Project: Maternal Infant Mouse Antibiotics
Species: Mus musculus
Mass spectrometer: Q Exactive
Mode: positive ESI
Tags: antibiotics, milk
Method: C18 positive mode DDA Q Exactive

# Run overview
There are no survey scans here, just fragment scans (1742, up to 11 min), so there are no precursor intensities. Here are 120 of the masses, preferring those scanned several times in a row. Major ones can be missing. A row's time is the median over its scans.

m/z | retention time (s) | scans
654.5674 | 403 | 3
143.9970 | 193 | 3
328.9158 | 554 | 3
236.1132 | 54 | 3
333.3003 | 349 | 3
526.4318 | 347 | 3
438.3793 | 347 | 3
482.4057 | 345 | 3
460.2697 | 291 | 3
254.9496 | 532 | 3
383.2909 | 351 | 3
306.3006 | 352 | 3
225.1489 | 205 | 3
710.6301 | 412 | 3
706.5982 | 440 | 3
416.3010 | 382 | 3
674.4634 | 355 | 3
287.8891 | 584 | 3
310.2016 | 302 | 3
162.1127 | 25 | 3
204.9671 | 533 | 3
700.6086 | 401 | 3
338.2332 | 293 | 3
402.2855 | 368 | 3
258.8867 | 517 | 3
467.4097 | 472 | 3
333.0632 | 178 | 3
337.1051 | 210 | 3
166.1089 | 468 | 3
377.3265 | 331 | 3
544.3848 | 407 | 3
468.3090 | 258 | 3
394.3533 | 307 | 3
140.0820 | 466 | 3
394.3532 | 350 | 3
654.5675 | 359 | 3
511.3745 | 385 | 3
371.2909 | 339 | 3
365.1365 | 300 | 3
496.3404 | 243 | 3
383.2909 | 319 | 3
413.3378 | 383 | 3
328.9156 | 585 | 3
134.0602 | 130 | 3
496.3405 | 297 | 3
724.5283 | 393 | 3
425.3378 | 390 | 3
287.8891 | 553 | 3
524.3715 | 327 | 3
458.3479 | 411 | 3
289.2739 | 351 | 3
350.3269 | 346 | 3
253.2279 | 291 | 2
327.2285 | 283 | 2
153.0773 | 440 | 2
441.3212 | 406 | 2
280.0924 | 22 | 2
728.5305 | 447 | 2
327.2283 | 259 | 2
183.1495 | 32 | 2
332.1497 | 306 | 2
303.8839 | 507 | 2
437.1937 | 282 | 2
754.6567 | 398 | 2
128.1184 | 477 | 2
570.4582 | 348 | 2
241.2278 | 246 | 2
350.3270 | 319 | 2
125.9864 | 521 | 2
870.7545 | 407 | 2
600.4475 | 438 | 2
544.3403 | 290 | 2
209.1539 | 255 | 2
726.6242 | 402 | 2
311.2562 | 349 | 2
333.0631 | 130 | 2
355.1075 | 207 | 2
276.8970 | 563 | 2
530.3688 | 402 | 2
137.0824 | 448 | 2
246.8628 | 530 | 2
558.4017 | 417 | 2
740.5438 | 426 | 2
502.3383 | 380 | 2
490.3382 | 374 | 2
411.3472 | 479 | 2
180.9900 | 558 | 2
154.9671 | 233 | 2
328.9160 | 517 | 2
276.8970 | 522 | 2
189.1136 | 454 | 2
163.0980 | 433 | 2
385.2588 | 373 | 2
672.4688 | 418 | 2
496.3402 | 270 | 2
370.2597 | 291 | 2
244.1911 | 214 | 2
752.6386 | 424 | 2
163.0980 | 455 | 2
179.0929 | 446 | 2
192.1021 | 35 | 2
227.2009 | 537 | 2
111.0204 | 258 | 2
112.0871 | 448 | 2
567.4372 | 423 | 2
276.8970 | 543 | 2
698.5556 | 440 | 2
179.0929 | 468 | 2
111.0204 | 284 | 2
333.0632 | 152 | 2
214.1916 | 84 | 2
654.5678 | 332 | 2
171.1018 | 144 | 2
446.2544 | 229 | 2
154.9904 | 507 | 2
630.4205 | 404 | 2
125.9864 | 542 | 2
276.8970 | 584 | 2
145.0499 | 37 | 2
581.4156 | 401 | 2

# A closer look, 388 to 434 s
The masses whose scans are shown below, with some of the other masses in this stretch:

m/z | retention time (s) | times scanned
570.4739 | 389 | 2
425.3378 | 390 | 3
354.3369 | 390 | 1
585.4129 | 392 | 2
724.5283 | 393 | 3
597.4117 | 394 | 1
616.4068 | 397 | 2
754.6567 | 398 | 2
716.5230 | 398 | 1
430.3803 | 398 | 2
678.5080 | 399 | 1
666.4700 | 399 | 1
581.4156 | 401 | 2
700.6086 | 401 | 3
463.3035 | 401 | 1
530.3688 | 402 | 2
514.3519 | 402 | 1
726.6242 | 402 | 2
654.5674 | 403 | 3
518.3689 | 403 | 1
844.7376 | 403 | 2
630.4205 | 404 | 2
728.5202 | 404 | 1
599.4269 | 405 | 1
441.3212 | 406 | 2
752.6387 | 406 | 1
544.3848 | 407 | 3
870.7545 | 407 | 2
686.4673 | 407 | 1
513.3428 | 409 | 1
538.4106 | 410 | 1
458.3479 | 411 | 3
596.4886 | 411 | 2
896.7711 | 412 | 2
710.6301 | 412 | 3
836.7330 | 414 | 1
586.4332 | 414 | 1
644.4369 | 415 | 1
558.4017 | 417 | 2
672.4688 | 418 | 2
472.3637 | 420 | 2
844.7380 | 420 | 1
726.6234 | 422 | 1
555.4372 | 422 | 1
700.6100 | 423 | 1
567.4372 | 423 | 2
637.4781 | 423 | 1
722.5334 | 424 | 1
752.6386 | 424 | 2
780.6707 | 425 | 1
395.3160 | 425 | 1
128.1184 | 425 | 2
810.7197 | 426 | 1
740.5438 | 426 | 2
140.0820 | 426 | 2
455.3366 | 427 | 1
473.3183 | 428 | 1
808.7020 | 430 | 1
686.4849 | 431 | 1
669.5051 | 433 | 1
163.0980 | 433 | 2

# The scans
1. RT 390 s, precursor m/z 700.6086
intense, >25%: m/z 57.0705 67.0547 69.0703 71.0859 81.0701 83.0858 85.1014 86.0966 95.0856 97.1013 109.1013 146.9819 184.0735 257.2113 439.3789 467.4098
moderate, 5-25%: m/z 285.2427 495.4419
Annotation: By mass alone: 109.1013 C8H13+, 97.1013 C7H13+, 95.0856 C7H11+, 86.0966 C5H12N+, 85.1014 C6H13+, 83.0858 C6H11+, 81.0701 C6H9+, 71.0859 C5H11+, 69.0703 C5H9+, 67.0547 C5H7+, 57.0705 C4H9+.

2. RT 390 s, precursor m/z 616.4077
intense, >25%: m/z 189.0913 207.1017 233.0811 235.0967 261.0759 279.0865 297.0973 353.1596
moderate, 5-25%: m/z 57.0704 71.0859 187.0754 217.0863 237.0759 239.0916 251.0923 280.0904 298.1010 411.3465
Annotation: By mass alone: 71.0859 C5H11+, 57.0704 C4H9+.

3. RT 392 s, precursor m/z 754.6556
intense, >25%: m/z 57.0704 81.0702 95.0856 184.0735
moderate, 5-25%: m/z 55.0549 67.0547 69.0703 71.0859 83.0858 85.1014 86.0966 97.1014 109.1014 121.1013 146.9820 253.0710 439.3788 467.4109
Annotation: By mass alone: 121.1013 C9H13+, 109.1014 C8H13+, 97.1014 C7H13+, 95.0856 C7H11+, 86.0966 C5H12N+, 85.1014 C6H13+, 83.0858 C6H11+, 81.0702 C6H9+, 71.0859 C5H11+, 69.0703 C5H9+, 67.0547 C5H7+, 57.0704 C4H9+.

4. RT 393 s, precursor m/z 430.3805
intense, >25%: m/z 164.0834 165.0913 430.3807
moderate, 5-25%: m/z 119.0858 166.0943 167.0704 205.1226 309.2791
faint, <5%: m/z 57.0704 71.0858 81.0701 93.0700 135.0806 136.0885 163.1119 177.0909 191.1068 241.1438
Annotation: By mass alone: 165.0913 C10H13O2+, 119.0858 C9H11+. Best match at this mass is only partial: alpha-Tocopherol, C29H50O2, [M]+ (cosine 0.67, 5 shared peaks).

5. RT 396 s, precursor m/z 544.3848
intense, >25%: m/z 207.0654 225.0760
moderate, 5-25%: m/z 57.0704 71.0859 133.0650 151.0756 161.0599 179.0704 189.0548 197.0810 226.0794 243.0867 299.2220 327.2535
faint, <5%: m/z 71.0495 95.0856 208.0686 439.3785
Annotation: Likely formula C29H50O8 ([M+NH4]+, ion C29H54NO8+). This scan alone may not settle the call. Confidence 0.81.
Annotated peaks:
- m/z 57.0704 C4H9+
- m/z 71.0859 C5H11+
- m/z 95.0856 C7H11+
- m/z 133.0650 C9H9O+
- m/z 151.0756 C9H11O2+
- m/z 161.0599 C10H9O2+
- m/z 179.0704 C10H11O3+
- m/z 189.0548 C11H9O3+
- m/z 197.0810 C10H13O4+
- m/z 207.0654 C11H11O4+
- m/z 225.0760 C11H13O5+
- m/z 243.0867 C11H15O6+
- m/z 299.2220 C17H31O4+
- m/z 327.2535 C19H35O4+

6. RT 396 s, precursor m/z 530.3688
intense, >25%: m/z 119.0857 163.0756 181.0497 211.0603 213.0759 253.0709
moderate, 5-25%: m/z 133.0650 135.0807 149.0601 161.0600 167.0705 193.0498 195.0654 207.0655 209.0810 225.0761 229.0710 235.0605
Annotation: Ion formula probably C28H52NO8+. Confidence 0.54.
Annotated peaks:
- m/z 119.0857 C9H11+
- m/z 133.0650 C9H9O+
- m/z 135.0807 C9H11O+
- m/z 149.0601 C9H9O2+
- m/z 161.0600 C10H9O2+
- m/z 163.0756 C10H11O2+
- m/z 167.0705 C9H11O3+
- m/z 181.0497 C9H9O4+
- m/z 193.0498 C10H9O4+
- m/z 195.0654 C10H11O4+
- m/z 207.0655 C11H11O4+
- m/z 209.0810 C11H13O4+
- m/z 211.0603 C10H11O5+
- m/z 213.0759 C10H13O5+
- m/z 225.0761 C11H13O5+
- m/z 229.0710 C10H13O6+
- m/z 235.0605 C12H11O5+
- m/z 253.0709 C12H13O6+

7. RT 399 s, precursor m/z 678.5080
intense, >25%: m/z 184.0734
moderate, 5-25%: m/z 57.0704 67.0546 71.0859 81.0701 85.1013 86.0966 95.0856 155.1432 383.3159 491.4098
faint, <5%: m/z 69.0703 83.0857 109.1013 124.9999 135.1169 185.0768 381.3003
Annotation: PC 28:0, C36H72NO8P, [M+H]+; phosphatidylcholine by its class-specific fragments.
Annotated peaks:
- m/z 57.0704 C4H9+
- m/z 67.0546 C5H7+
- m/z 71.0859 C5H11+
- m/z 81.0701 C6H9+
- m/z 85.1013 C6H13+
- m/z 86.0966 C5H12N+
- m/z 95.0856 C7H11+
- m/z 109.1013 C8H13+
- m/z 124.9999 C2H6O4P+
- m/z 155.1432 C10H19O+
- m/z 184.0734 C5H15NO4P+
- m/z 381.3003 C23H41O4+
- m/z 383.3159 C23H43O4+

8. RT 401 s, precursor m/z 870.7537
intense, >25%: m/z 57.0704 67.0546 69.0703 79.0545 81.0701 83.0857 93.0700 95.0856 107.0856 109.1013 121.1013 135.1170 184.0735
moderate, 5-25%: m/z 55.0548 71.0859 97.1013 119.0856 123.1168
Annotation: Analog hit: TG 56:6 | [M+NH4]+ | delta -54.0470 | -C4H6. Formula C55H96O6, [M+NH4]+. Treat the relationship as a lead only.
Annotated peaks:
- m/z 55.0548 C4H7+
- m/z 57.0704 C4H9+
- m/z 67.0546 C5H7+
- m/z 69.0703 C5H9+
- m/z 79.0545 C6H7+
- m/z 81.0701 C6H9+
- m/z 83.0857 C6H11+
- m/z 93.0700 C7H9+
- m/z 95.0856 C7H11+
- m/z 97.1013 C7H13+
- m/z 107.0856 C8H11+
- m/z 109.1013 C8H13+
- m/z 119.0856 C9H11+
- m/z 121.1013 C9H13+
- m/z 123.1168 C9H15+
- m/z 135.1170 C10H15+

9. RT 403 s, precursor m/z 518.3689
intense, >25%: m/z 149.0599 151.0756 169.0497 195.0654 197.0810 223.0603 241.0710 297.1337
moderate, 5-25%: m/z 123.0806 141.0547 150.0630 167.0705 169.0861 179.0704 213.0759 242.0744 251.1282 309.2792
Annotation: Likely formula C27H48O8 ([M+NH4]+, ion C27H52NO8+). Confidence 0.94.
Annotated peaks:
- m/z 123.0806 C8H11O+
- m/z 141.0547 C7H9O3+
- m/z 149.0599 C9H9O2+
- m/z 151.0756 C9H11O2+
- m/z 167.0705 C9H11O3+
- m/z 169.0497 C8H9O4+
- m/z 169.0861 C9H13O3+
- m/z 179.0704 C10H11O3+
- m/z 195.0654 C10H11O4+
- m/z 197.0810 C10H13O4+
- m/z 213.0759 C10H13O5+
- m/z 223.0603 C11H11O5+
- m/z 241.0710 C11H13O6+
- m/z 251.1282 C14H19O4+
- m/z 309.2792 C20H37O2+

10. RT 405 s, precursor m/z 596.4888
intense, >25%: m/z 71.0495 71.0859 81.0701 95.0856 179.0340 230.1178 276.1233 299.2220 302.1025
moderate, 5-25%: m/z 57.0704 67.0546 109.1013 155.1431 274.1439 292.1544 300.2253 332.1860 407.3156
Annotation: The ion is C35H66NO6+. Confidence 0.98.
Annotated peaks:
- m/z 57.0704 C4H9+
- m/z 67.0546 C5H7+
- m/z 71.0495 C4H7O+
- m/z 71.0859 C5H11+
- m/z 81.0701 C6H9+
- m/z 95.0856 C7H11+
- m/z 109.1013 C8H13+
- m/z 155.1431 C10H19O+
- m/z 179.0340 C9H7O4+
- m/z 230.1178 C14H16NO2+
- m/z 274.1439 C16H20NO3+
- m/z 292.1544 C16H22NO4+
- m/z 299.2220 C17H31O4+
- m/z 407.3156 C25H43O4+

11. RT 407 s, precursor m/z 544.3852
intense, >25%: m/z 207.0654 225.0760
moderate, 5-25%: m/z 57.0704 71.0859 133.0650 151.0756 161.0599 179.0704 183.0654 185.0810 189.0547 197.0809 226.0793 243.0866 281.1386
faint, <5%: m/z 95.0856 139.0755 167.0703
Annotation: Likely formula C29H50O8 ([M+NH4]+, ion C29H54NO8+). This scan alone may not settle the call. Confidence 0.88.
Annotated peaks:
- m/z 57.0704 C4H9+
- m/z 71.0859 C5H11+
- m/z 95.0856 C7H11+
- m/z 133.0650 C9H9O+
- m/z 151.0756 C9H11O2+
- m/z 161.0599 C10H9O2+
- m/z 179.0704 C10H11O3+
- m/z 183.0654 C9H11O4+
- m/z 185.0810 C9H13O4+
- m/z 189.0547 C11H9O3+
- m/z 197.0809 C10H13O4+
- m/z 207.0654 C11H11O4+
- m/z 225.0760 C11H13O5+
- m/z 243.0866 C11H15O6+
- m/z 281.1386 C15H21O5+

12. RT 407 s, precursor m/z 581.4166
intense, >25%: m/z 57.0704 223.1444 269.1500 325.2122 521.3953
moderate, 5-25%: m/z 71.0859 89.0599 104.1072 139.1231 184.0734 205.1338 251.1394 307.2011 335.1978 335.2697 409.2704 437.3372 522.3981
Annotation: Ion formula probably C32H57N2O7+. Confidence 0.55.
Annotated peaks:
- m/z 57.0704 C4H9+
- m/z 71.0859 C5H11+
- m/z 104.1072 C5H14NO+
- m/z 139.1231 C8H15N2+
- m/z 205.1338 C12H17N2O+
- m/z 223.1444 C12H19N2O2+
- m/z 251.1394 C13H19N2O3+
- m/z 269.1500 C13H21N2O4+
- m/z 307.2011 C17H27N2O3+
- m/z 325.2122 C17H29N2O4+
- m/z 335.1978 C18H27N2O4+
- m/z 335.2697 C20H35N2O2+
- m/z 409.2704 C22H37N2O5+
- m/z 437.3372 C25H45N2O4+
- m/z 521.3953 C30H53N2O5+

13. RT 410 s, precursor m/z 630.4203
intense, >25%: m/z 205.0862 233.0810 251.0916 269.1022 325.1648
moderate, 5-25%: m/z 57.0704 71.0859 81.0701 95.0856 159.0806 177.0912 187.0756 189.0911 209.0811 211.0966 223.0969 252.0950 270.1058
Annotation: By mass alone: 95.0856 C7H11+, 81.0701 C6H9+, 71.0859 C5H11+, 57.0704 C4H9+.

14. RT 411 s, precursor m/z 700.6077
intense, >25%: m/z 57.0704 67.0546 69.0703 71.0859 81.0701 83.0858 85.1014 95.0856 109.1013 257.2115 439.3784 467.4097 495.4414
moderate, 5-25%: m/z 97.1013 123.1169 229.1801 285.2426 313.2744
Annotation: Ion formula probably C41H82NO7+.
Annotated peaks:
- m/z 57.0704 C4H9+
- m/z 67.0546 C5H7+
- m/z 69.0703 C5H9+
- m/z 71.0859 C5H11+
- m/z 81.0701 C6H9+
- m/z 83.0858 C6H11+
- m/z 85.1014 C6H13+
- m/z 95.0856 C7H11+
- m/z 97.1013 C7H13+
- m/z 109.1013 C8H13+
- m/z 123.1169 C9H15+
- m/z 229.1801 C13H25O3+
- m/z 257.2115 C15H29O3+
- m/z 285.2426 C17H33O3+
- m/z 313.2744 C19H37O3+
- m/z 439.3784 C27H51O4+
- m/z 467.4097 C29H55O4+
- m/z 495.4414 C31H59O4+

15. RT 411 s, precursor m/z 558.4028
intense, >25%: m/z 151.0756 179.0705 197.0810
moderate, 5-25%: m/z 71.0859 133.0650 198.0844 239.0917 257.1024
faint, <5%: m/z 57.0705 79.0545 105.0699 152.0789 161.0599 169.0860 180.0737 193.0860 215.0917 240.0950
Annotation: Likely formula C30H52O8 ([M+NH4]+, ion C30H56NO8+). Confidence 0.85.
Annotated peaks:
- m/z 57.0705 C4H9+
- m/z 71.0859 C5H11+
- m/z 133.0650 C9H9O+
- m/z 151.0756 C9H11O2+
- m/z 169.0860 C9H13O3+
- m/z 179.0705 C10H11O3+
- m/z 197.0810 C10H13O4+
- m/z 239.0917 C12H15O5+
- m/z 257.1024 C12H17O6+

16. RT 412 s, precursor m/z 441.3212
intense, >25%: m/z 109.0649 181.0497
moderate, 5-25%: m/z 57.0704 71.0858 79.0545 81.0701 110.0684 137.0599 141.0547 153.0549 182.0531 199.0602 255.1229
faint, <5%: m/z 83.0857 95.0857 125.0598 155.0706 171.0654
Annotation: Ion formula probably C25H45O6+. Confidence 0.59.
Possible structures for C25H44O6 [M+H]+ (probability):
- 3,4-bis(2-ethylhexoxycarbonyl)cyclohexane-1-carboxylic acid, CCCCC(CC)COC(=O)C1CCC(C(=O)O)CC1C(=O)OCC(CC)CCCC, p=9%
- 3,5-bis(2-ethylhexoxycarbonyl)cyclohexane-1-carboxylic acid, CCCCC(CC)COC(=O)C1CC(C(=O)O)CC(C(=O)OCC(CC)CCCC)C1, p=5%
- 2,5-bis(2-ethylhexoxycarbonyl)cyclohexane-1-carboxylic acid, CCCCC(CC)COC(=O)C1CCC(C(=O)OCC(CC)CCCC)C(C(=O)O)C1, p=5%
- CC(C)CCCCCOC(=O)C1CCC(C(=O)O)CC1C(=O)OCCCCCC(C)C, p=4%
- 3,4-bis(octoxycarbonyl)cyclohexane-1-carboxylic acid, CCCCCCCCOC(=O)C1CCC(C(=O)O)CC1C(=O)OCCCCCCCC, p=3%
- something else, p=74%
Annotated peaks:
- m/z 57.0704 C4H9+
- m/z 71.0858 C5H11+
- m/z 79.0545 C6H7+
- m/z 81.0701 C6H9+
- m/z 109.0649 C7H9O+
- m/z 137.0599 C8H9O2+
- m/z 141.0547 C7H9O3+
- m/z 153.0549 C8H9O3+
- m/z 155.0706 C8H11O3+
- m/z 181.0497 C9H9O4+
- m/z 199.0602 C9H11O5+
- m/z 255.1229 C13H19O5+

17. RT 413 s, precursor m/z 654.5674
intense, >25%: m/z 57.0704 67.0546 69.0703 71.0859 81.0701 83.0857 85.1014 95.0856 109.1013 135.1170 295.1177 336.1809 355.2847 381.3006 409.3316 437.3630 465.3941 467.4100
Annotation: The ion is C39H76NO6+. Confidence 0.97. Likely class: Glycerolipids.
Annotated peaks:
- m/z 57.0704 C4H9+
- m/z 67.0546 C5H7+
- m/z 69.0703 C5H9+
- m/z 71.0859 C5H11+
- m/z 81.0701 C6H9+
- m/z 83.0857 C6H11+
- m/z 85.1014 C6H13+
- m/z 95.0856 C7H11+
- m/z 109.1013 C8H13+
- m/z 135.1170 C10H15+
- m/z 355.2847 C21H39O4+
- m/z 381.3006 C23H41O4+
- m/z 409.3316 C25H45O4+
- m/z 437.3630 C27H49O4+
- m/z 465.3941 C29H53O4+
- m/z 467.4100 C29H55O4+

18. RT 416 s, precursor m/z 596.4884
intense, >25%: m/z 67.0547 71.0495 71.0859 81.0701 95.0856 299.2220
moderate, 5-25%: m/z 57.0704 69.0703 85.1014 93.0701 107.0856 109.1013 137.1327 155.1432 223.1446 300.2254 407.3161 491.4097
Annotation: Ion formula probably C35H66NO6+.
Annotated peaks:
- m/z 57.0704 C4H9+
- m/z 67.0547 C5H7+
- m/z 69.0703 C5H9+
- m/z 71.0495 C4H7O+
- m/z 71.0859 C5H11+
- m/z 81.0701 C6H9+
- m/z 85.1014 C6H13+
- m/z 93.0701 C7H9+
- m/z 95.0856 C7H11+
- m/z 107.0856 C8H11+
- m/z 109.1013 C8H13+
- m/z 137.1327 C10H17+
- m/z 155.1432 C10H19O+
- m/z 299.2220 C17H31O4+
- m/z 407.3161 C25H43O4+
- m/z 491.4097 C31H55O4+

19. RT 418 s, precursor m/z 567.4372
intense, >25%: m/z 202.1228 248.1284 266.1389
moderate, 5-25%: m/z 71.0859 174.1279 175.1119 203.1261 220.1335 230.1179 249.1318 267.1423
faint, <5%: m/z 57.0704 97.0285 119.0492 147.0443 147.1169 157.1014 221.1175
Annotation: Ion formula probably C32H59N2O6+. Confidence 0.66.
Annotated peaks:
- m/z 57.0704 C4H9+
- m/z 71.0859 C5H11+
- m/z 119.0492 C8H7O+
- m/z 174.1279 C12H16N+
- m/z 175.1119 C12H15O+
- m/z 202.1228 C13H16NO+
- m/z 220.1335 C13H18NO2+
- m/z 221.1175 C13H17O3+
- m/z 230.1179 C14H16NO2+
- m/z 248.1284 C14H18NO3+
- m/z 266.1389 C14H20NO4+

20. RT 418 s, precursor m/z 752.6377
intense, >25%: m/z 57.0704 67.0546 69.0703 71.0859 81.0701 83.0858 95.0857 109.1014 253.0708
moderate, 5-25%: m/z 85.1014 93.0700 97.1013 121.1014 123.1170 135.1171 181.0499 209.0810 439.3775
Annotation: Ion formula probably C45H86NO7+.
Annotated peaks:
- m/z 57.0704 C4H9+
- m/z 67.0546 C5H7+
- m/z 69.0703 C5H9+
- m/z 71.0859 C5H11+
- m/z 81.0701 C6H9+
- m/z 83.0858 C6H11+
- m/z 85.1014 C6H13+
- m/z 93.0700 C7H9+
- m/z 95.0857 C7H11+
- m/z 97.1013 C7H13+
- m/z 109.1014 C8H13+
- m/z 121.1014 C9H13+
- m/z 123.1170 C9H15+
- m/z 135.1171 C10H15+
- m/z 181.0499 C9H9O4+
- m/z 209.0810 C11H13O4+
- m/z 253.0708 C12H13O6+
- m/z 439.3775 C27H51O4+

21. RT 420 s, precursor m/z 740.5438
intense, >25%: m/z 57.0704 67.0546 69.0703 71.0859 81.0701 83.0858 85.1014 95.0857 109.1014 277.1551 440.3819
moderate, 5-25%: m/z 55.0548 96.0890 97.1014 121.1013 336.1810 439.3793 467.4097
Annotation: By mass alone: 121.1013 C9H13+, 109.1014 C8H13+, 97.1014 C7H13+, 95.0857 C7H11+, 85.1014 C6H13+, 83.0858 C6H11+, 81.0701 C6H9+, 71.0859 C5H11+, 69.0703 C5H9+, 67.0546 C5H7+, 57.0704 C4H9+, 55.0548 C4H7+.

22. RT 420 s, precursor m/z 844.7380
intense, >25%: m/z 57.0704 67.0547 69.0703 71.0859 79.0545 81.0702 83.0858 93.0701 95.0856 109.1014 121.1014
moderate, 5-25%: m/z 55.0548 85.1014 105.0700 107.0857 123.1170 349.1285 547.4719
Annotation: Likely formula C53H94O6 ([M+NH4]+, ion C53H98NO6+). Confidence 0.88.
Annotated peaks:
- m/z 55.0548 C4H7+
- m/z 57.0704 C4H9+
- m/z 67.0547 C5H7+
- m/z 69.0703 C5H9+
- m/z 71.0859 C5H11+
- m/z 79.0545 C6H7+
- m/z 81.0702 C6H9+
- m/z 83.0858 C6H11+
- m/z 85.1014 C6H13+
- m/z 93.0701 C7H9+
- m/z 95.0856 C7H11+
- m/z 105.0700 C8H9+
- m/z 107.0857 C8H11+
- m/z 109.1014 C8H13+
- m/z 121.1014 C9H13+
- m/z 123.1170 C9H15+
- m/z 547.4719 C35H63O4+

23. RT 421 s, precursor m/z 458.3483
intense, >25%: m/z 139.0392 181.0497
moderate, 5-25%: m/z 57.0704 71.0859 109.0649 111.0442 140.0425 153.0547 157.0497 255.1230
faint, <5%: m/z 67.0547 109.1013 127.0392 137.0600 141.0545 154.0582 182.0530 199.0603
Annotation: The ion is C25H48NO6+. This scan alone may not settle the call. Confidence 0.90.
Annotated peaks:
- m/z 57.0704 C4H9+
- m/z 67.0547 C5H7+
- m/z 71.0859 C5H11+
- m/z 109.0649 C7H9O+
- m/z 111.0442 C6H7O2+
- m/z 139.0392 C7H7O3+
- m/z 153.0547 C8H9O3+
- m/z 157.0497 C7H9O4+
- m/z 181.0497 C9H9O4+

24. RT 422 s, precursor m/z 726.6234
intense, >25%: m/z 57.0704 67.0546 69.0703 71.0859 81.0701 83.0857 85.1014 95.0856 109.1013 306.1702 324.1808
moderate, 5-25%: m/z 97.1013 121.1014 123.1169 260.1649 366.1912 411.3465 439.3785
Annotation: By mass alone: 123.1169 C9H15+, 121.1014 C9H13+, 109.1013 C8H13+, 97.1013 C7H13+, 95.0856 C7H11+, 85.1014 C6H13+, 83.0857 C6H11+, 81.0701 C6H9+, 71.0859 C5H11+, 69.0703 C5H9+, 67.0546 C5H7+, 57.0704 C4H9+. Ranked ion formulas (unconfirmed): C43H84NO7+, score 0.47.

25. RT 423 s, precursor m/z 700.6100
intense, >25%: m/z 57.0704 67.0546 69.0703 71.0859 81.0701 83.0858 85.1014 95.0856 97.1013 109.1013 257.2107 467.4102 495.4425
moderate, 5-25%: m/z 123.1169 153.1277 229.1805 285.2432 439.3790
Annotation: Ion formula probably C41H82NO7+. Confidence 0.72.
Annotated peaks:
- m/z 57.0704 C4H9+
- m/z 67.0546 C5H7+
- m/z 69.0703 C5H9+
- m/z 71.0859 C5H11+
- m/z 81.0701 C6H9+
- m/z 83.0858 C6H11+
- m/z 85.1014 C6H13+
- m/z 95.0856 C7H11+
- m/z 97.1013 C7H13+
- m/z 109.1013 C8H13+
- m/z 123.1169 C9H15+
- m/z 153.1277 C10H17O+
- m/z 229.1805 C13H25O3+
- m/z 257.2107 C15H29O3+
- m/z 285.2432 C17H33O3+
- m/z 439.3790 C27H51O4+
- m/z 467.4102 C29H55O4+
- m/z 495.4425 C31H59O4+

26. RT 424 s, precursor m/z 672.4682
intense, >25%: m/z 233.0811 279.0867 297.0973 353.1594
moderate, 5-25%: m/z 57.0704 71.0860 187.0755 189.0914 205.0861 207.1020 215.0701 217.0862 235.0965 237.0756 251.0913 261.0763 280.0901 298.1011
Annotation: By mass alone: 71.0860 C5H11+, 57.0704 C4H9+.

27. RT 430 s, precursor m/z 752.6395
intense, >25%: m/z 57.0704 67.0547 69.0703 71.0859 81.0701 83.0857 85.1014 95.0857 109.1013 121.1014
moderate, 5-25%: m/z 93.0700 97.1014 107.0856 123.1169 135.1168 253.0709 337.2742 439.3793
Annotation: Ion formula probably C45H86NO7+.
Annotated peaks:
- m/z 57.0704 C4H9+
- m/z 67.0547 C5H7+
- m/z 69.0703 C5H9+
- m/z 71.0859 C5H11+
- m/z 81.0701 C6H9+
- m/z 83.0857 C6H11+
- m/z 85.1014 C6H13+
- m/z 93.0700 C7H9+
- m/z 95.0857 C7H11+
- m/z 97.1014 C7H13+
- m/z 107.0856 C8H11+
- m/z 109.1013 C8H13+
- m/z 121.1014 C9H13+
- m/z 123.1169 C9H15+
- m/z 135.1168 C10H15+
- m/z 253.0709 C12H13O6+
- m/z 337.2742 C21H37O3+
- m/z 439.3793 C27H51O4+

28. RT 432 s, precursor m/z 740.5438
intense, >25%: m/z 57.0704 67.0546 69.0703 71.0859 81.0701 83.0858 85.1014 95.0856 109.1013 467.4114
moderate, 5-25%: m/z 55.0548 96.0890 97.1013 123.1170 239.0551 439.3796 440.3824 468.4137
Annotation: By mass alone: 123.1170 C9H15+, 109.1013 C8H13+, 97.1013 C7H13+, 95.0856 C7H11+, 85.1014 C6H13+, 83.0858 C6H11+, 81.0701 C6H9+, 71.0859 C5H11+, 69.0703 C5H9+, 67.0546 C5H7+, 57.0704 C4H9+, 55.0548 C4H7+.

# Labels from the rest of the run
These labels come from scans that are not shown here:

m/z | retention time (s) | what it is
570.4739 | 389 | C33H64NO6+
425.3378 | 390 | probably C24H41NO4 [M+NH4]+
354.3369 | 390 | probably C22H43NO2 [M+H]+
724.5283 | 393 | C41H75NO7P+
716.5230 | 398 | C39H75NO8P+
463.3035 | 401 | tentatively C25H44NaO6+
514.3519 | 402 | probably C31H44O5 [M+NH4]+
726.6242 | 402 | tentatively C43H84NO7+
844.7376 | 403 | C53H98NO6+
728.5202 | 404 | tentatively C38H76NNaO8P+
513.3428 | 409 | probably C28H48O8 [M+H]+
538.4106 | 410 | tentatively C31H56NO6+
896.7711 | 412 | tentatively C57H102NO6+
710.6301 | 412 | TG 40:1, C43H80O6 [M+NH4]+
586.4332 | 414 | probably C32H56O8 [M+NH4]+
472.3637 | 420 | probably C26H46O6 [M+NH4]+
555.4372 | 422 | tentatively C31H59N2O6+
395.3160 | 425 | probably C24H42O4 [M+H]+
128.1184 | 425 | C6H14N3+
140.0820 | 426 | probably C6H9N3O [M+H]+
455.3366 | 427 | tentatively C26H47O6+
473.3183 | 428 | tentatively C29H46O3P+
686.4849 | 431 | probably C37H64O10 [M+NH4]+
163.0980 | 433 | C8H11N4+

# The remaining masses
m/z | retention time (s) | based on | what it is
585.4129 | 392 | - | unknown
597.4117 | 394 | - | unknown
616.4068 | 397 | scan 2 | unknown
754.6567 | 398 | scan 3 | unknown
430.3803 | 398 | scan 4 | unknown
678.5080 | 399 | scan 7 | PC 28:0, C36H72NO8P [M+H]+
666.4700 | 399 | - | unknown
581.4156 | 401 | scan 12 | tentatively C32H57N2O7+
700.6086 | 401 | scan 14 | tentatively C41H82NO7+
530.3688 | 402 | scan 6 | tentatively C28H52NO8+
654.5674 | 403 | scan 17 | C39H76NO6+
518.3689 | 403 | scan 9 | probably C27H48O8 [M+NH4]+
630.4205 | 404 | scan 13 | unknown
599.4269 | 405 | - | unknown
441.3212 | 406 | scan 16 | tentatively C25H45O6+
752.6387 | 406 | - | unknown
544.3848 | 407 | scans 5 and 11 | probably C29H50O8 [M+NH4]+
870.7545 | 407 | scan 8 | probably C55H96O6 [M+NH4]+
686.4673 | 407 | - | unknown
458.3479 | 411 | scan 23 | probably C25H48NO6+
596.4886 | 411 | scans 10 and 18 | C35H66NO6+
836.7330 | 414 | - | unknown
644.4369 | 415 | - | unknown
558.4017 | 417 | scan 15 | probably C30H52O8 [M+NH4]+
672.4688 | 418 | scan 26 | unknown
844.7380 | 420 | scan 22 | probably C53H94O6 [M+NH4]+
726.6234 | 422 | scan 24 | unknown
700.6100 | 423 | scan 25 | tentatively C41H82NO7+
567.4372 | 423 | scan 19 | tentatively C32H59N2O6+
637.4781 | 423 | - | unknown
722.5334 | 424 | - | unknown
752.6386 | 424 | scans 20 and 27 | tentatively C45H86NO7+
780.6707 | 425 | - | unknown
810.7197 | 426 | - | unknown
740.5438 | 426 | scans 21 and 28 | unknown
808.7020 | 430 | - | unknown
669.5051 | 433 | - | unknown